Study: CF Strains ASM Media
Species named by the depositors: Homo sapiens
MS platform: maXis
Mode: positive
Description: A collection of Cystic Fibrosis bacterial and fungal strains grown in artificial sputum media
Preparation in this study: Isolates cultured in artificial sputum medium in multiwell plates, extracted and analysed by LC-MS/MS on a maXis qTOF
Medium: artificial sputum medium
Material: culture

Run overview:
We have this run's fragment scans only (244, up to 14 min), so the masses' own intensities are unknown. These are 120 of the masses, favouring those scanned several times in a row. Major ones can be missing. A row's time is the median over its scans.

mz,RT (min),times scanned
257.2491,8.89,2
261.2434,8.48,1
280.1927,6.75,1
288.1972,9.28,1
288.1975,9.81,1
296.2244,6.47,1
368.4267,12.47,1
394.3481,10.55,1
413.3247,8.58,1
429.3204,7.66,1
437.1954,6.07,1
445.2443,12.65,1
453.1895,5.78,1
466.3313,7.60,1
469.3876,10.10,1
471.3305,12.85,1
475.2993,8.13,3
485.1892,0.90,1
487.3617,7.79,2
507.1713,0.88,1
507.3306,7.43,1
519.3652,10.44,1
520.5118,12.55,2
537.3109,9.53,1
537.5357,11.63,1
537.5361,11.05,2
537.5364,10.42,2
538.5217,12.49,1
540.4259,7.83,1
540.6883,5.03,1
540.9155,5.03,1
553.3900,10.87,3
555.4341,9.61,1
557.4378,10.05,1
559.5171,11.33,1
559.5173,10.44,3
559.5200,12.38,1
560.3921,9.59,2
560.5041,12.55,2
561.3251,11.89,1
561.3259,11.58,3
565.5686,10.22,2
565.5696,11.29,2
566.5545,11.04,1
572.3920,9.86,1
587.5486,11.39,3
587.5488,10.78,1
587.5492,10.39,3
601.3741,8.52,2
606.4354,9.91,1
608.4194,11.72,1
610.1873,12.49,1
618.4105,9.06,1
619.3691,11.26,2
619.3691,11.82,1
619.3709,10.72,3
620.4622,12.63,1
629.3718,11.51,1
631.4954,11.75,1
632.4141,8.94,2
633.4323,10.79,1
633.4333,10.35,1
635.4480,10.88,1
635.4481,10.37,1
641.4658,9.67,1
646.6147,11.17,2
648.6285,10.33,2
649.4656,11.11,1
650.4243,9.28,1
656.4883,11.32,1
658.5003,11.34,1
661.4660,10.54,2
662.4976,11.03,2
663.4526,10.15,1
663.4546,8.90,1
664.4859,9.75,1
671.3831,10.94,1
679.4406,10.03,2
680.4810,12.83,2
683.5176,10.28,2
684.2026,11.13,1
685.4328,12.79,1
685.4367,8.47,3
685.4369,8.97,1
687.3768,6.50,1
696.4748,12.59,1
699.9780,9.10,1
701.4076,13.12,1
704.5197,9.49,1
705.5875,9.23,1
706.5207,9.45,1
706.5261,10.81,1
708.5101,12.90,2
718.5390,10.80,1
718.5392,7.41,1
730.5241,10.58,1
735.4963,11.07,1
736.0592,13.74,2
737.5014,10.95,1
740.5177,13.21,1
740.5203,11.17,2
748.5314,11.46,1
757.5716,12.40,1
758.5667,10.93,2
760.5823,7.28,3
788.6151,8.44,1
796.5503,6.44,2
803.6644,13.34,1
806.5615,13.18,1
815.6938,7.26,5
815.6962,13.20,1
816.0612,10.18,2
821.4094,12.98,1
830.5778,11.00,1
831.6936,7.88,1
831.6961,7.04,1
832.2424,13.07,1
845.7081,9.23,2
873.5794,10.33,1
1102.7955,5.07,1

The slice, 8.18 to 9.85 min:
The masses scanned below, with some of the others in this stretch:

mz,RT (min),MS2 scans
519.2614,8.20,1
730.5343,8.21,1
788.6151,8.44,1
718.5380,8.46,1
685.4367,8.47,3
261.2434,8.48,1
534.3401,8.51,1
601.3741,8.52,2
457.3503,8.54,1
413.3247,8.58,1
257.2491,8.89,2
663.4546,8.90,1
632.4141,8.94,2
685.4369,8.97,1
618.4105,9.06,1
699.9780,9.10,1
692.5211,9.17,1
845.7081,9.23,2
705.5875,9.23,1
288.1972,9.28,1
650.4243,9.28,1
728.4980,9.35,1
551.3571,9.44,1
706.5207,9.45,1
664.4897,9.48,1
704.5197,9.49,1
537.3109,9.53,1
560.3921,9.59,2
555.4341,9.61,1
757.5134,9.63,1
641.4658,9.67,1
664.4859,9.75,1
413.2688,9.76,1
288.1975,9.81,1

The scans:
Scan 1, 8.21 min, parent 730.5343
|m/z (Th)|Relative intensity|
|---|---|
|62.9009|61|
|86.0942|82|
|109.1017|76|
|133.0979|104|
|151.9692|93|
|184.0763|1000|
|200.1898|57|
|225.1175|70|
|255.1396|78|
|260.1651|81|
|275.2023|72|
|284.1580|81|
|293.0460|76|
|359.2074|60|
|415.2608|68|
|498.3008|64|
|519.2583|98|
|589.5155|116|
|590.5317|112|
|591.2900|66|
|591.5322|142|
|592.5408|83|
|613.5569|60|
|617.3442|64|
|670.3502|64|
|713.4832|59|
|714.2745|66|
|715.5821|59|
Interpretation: Best ion formula, uncertain: C40H77NO8P+. (p = 0.58).
Peaks:
109.1017: C8H13+
184.0763: C12H10NO+
255.1396: C17H19O2+
260.1651: C16H22NO2+
275.2023: C18H27O2+
415.2608: C22H40O5P+
589.5155: C38H69O4+ (C2H8NO4P lost)
591.5322: C38H71O4+ (C2H6NO4P lost)

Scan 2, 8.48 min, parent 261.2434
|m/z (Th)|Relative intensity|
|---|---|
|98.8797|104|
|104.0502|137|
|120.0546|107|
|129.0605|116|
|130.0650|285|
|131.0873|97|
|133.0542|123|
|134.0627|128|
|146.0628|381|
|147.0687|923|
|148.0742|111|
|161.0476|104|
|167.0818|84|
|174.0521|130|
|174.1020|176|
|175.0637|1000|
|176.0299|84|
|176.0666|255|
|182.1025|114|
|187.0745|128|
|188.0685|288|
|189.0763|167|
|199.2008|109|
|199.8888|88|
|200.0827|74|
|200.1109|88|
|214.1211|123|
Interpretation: No confident formula. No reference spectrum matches.

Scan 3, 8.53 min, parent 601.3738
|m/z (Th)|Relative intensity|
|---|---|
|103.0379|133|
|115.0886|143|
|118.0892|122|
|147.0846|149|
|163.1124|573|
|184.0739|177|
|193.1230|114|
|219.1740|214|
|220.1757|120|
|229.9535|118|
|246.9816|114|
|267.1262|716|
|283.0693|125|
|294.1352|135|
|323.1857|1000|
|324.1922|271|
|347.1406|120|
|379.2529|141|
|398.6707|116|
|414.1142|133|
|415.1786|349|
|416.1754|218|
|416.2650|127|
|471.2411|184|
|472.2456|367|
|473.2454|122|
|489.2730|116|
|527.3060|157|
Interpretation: Best ion formula, uncertain: C35H53O8+. A better scan would help confirm this. Much of the strong signal is not assigned to this ion.

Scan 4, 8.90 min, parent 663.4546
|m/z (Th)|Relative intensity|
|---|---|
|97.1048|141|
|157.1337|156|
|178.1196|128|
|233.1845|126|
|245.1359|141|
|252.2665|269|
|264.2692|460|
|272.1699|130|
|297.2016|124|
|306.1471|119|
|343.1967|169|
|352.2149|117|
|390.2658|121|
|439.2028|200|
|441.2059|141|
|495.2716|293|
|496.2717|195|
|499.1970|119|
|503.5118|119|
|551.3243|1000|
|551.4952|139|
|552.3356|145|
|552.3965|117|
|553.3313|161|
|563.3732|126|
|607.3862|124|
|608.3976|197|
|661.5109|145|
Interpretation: Composition C42H64O4P+; not identified further. A better scan would help confirm this. Much of the strong signal is not assigned to this ion.

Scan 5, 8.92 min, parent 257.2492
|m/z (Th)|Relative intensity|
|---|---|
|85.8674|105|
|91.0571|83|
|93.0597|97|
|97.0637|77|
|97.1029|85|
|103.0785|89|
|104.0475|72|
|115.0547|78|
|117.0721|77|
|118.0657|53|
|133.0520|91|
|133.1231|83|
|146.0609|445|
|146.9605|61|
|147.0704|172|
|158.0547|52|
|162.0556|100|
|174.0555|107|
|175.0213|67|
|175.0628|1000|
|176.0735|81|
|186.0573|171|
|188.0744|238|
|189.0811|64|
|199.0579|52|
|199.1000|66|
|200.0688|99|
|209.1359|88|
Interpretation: Best ion formula, uncertain: C16H33O2+. A better scan would help confirm this. Much of the strong signal is not assigned to this ion.

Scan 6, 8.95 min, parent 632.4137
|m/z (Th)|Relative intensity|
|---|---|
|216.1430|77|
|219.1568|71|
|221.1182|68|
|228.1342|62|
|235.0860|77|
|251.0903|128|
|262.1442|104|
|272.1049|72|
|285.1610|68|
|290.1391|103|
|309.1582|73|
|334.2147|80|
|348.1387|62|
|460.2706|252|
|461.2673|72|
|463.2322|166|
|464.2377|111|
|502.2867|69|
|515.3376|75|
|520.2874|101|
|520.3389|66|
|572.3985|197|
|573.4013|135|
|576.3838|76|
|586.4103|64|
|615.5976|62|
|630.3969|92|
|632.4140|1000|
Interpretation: Losses from the precursor: CH2O2 to 586.4103. Candidate ion formulas, none certain: C31H58N3O10+, score 0.09. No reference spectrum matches.

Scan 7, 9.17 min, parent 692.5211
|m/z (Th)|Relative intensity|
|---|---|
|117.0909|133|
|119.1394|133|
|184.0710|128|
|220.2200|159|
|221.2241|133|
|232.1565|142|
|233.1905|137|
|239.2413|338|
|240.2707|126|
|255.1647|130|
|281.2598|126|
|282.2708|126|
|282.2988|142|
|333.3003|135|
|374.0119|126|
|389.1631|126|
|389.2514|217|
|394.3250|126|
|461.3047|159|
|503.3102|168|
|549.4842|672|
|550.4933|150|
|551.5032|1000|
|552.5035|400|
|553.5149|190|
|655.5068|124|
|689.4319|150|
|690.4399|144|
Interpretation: Best ion formula, uncertain: C37H75NO8P+. (p = 0.80). Class: Glycerophospholipids.
Peaks:
117.0909: C6H13O2+
233.1905: C16H25O+
240.2707: C16H34N+
333.3003: C19H41O4+
461.3047: C24H46O6P+
550.4933: C31H69NO4P+ (C6H6O4 lost)
551.5032: C35H67O4+ (C2H8NO4P lost)

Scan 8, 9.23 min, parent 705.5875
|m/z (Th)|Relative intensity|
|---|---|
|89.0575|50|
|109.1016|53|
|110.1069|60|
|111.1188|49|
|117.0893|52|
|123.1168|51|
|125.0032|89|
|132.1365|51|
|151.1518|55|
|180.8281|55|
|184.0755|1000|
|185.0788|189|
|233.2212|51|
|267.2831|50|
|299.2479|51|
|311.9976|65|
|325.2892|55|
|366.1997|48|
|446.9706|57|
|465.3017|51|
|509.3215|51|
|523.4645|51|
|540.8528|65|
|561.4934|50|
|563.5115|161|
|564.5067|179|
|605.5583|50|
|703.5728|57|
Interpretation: Likely the lipid SM 34:0;O2 (C39H81N2O6P, [M+H]+). (p = 0.74).
Peaks:
109.1016: C8H13+
123.1168: C9H15+
184.0755: C12H10NO+
233.2212: C12H29N2O2+
325.2892: C24H37+

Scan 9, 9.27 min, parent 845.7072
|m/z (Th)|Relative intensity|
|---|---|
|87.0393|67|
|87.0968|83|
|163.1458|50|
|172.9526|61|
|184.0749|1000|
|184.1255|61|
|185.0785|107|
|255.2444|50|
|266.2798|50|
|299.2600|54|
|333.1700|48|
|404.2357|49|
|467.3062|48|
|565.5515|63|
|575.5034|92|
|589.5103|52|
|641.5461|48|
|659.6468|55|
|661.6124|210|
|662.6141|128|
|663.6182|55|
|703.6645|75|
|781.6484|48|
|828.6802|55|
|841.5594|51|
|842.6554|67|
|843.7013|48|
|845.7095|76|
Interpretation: Best ion formula, uncertain: C48H98N2O7P+. (p = 0.57).
Peaks:
255.2444: C15H31N2O+
781.6484: C47H90O6P+
828.6802: C48H95NO7P+ (NH3 lost)
845.7095: C48H98N2O7P+ (precursor)

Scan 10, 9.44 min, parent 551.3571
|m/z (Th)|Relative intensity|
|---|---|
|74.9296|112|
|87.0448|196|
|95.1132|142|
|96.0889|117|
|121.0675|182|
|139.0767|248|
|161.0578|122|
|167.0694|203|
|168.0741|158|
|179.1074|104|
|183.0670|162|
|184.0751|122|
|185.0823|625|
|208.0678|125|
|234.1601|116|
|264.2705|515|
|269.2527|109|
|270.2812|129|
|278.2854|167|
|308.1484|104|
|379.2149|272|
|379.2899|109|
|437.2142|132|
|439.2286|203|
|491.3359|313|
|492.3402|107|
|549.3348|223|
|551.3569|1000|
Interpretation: Best ion formula, uncertain: C29H52NaO8+. A better scan would help confirm this.

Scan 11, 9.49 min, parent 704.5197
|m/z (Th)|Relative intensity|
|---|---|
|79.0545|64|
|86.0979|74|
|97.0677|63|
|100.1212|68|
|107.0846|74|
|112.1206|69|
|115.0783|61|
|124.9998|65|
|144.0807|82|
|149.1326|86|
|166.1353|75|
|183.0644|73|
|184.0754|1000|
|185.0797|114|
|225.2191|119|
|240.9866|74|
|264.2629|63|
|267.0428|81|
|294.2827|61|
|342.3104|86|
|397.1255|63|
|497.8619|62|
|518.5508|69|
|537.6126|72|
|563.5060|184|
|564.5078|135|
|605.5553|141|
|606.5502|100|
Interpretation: Best ion formula, uncertain: C38H75NO8P+. (p = 0.86). Class: Glycerophospholipids.
Peaks:
79.0545: C6H7+
107.0846: C8H11+
124.9998: C2H6O4P+
144.0807: C10H10N+
149.1326: C11H17+
183.0644: C9H11O4+
184.0754: C12H10NO+
563.5060: C36H67O4+ (C2H8NO4P lost)
564.5078: C32H71NO4P+ (C6H4O4 lost)
606.5502: C38H72NO4+ (H3PO4 lost)

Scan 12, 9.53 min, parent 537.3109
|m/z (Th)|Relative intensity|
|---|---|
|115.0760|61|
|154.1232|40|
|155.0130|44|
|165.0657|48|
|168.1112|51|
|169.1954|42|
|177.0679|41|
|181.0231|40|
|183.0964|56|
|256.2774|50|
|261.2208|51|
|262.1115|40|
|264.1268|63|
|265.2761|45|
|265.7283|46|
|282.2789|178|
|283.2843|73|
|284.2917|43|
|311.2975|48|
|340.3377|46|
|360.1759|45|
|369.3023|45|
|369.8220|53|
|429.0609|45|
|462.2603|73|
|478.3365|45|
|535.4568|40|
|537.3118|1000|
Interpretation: Best ion formula, uncertain: C33H42N2NaO3+. Another ion of the same compound would help confirm this.

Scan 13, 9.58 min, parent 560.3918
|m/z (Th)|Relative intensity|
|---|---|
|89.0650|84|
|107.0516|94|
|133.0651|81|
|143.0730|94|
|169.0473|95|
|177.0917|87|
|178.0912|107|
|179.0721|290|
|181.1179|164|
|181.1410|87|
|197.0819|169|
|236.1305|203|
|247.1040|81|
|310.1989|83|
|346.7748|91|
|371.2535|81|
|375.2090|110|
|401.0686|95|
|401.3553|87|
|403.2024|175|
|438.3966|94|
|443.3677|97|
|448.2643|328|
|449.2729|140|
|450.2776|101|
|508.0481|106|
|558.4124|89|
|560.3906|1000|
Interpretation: Best ion formula, uncertain: C31H55NNaO6+. A better scan would help confirm this.

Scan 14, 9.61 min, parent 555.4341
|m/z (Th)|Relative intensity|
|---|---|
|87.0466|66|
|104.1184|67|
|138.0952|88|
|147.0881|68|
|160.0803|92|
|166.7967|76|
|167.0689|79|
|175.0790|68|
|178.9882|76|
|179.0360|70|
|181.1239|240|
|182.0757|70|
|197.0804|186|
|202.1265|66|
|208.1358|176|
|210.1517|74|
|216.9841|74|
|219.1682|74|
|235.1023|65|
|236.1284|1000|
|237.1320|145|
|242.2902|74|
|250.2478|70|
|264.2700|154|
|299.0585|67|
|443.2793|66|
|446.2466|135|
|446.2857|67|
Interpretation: Small ions: 104.1184 C4H14N3+. No confident formula. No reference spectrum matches.

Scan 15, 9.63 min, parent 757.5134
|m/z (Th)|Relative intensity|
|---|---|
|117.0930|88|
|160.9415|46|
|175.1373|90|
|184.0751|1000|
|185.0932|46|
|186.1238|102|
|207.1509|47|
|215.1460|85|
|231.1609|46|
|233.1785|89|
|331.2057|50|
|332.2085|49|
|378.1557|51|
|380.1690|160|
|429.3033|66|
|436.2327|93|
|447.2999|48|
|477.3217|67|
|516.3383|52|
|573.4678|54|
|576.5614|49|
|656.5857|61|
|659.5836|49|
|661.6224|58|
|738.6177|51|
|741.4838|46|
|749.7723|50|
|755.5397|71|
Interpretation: A weak lead: LPS 34:5, C40H70NO9P, [M+NH4]+. (p = 0.64).
Peaks:
184.0751: C12H10NO+
332.2085: C16H30NO6+
429.3033: C27H41O4+
741.4838: C39H70N2O9P+ (CH4 lost)

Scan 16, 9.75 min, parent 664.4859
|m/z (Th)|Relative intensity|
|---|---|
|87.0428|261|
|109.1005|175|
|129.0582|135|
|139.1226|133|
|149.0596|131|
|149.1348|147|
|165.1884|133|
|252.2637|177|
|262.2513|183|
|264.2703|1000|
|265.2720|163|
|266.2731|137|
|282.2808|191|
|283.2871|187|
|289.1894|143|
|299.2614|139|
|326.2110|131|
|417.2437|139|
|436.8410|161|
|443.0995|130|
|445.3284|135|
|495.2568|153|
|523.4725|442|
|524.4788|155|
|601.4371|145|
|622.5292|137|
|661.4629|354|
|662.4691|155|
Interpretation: Best ion formula, uncertain: C35H71NO8P+. A better scan would help confirm this. (p = 0.55).
Peaks:
87.0428: C4H7O2+
109.1005: C8H13+
149.0596: C9H9O2+
262.2513: C18H32N+
264.2703: C18H34N+
282.2808: C18H36NO+
523.4725: C33H63O4+ (C2H8NO4P lost)

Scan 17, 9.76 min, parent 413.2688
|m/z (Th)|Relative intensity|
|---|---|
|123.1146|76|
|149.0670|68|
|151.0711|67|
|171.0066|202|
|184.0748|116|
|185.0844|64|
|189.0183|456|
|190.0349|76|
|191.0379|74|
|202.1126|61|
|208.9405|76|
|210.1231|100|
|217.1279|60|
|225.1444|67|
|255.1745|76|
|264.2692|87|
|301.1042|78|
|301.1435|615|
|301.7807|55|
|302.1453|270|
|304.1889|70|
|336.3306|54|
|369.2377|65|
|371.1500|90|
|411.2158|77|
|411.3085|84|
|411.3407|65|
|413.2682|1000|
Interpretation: [M+Na]+ of C24H38O4; a weak lead is Diisooctyl phthalate, CC(C)CCCCCOC(=O)c1ccccc1C(=O)OCCCCCC(C)C or something close to it.

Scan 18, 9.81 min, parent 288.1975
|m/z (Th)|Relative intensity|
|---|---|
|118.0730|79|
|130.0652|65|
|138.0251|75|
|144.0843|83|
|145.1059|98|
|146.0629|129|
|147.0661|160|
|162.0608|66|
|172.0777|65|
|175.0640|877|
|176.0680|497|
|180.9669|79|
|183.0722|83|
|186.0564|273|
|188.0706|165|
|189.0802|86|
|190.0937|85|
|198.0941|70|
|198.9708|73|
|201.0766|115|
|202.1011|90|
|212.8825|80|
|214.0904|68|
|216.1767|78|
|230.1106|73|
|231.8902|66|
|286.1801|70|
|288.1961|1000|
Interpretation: Best ion formula, uncertain: C18H26NO2+.

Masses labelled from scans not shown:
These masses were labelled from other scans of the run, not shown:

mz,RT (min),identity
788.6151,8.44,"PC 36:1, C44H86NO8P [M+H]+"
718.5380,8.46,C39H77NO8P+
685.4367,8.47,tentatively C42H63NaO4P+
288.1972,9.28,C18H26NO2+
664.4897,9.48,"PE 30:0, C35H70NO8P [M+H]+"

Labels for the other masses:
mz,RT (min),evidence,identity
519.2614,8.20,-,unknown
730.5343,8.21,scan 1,tentatively C40H77NO8P+
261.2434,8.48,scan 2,unknown
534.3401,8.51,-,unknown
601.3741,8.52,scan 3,tentatively C35H53O8+ (the spectrum may be mixed)
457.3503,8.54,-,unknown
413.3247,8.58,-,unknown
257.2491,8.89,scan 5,tentatively C16H33O2+ (the spectrum may be mixed)
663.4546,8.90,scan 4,probably C42H64O4P+ (the spectrum may be mixed)
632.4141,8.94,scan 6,unknown
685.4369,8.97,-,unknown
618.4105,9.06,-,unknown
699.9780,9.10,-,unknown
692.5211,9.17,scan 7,tentatively C37H75NO8P+
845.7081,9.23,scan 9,tentatively C48H98N2O7P+
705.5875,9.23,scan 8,"likely SM 34:0;O2, C39H81N2O6P [M+H]+"
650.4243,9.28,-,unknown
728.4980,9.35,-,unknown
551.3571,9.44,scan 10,tentatively C29H52NaO8+
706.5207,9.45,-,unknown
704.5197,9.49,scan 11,tentatively C38H75NO8P+
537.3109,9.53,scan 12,tentatively C33H42N2NaO3+
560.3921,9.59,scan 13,tentatively C31H55NNaO6+
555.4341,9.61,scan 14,unknown
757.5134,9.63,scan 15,"tentatively LPS 34:5, C40H70NO9P [M+NH4]+"
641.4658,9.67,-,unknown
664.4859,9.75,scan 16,tentatively C35H71NO8P+
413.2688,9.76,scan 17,"tentatively Diisooctyl phthalate or an isomer, C24H38O4 [M+Na]+, usually a lab contaminant"
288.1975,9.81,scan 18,tentatively C18H26NO2+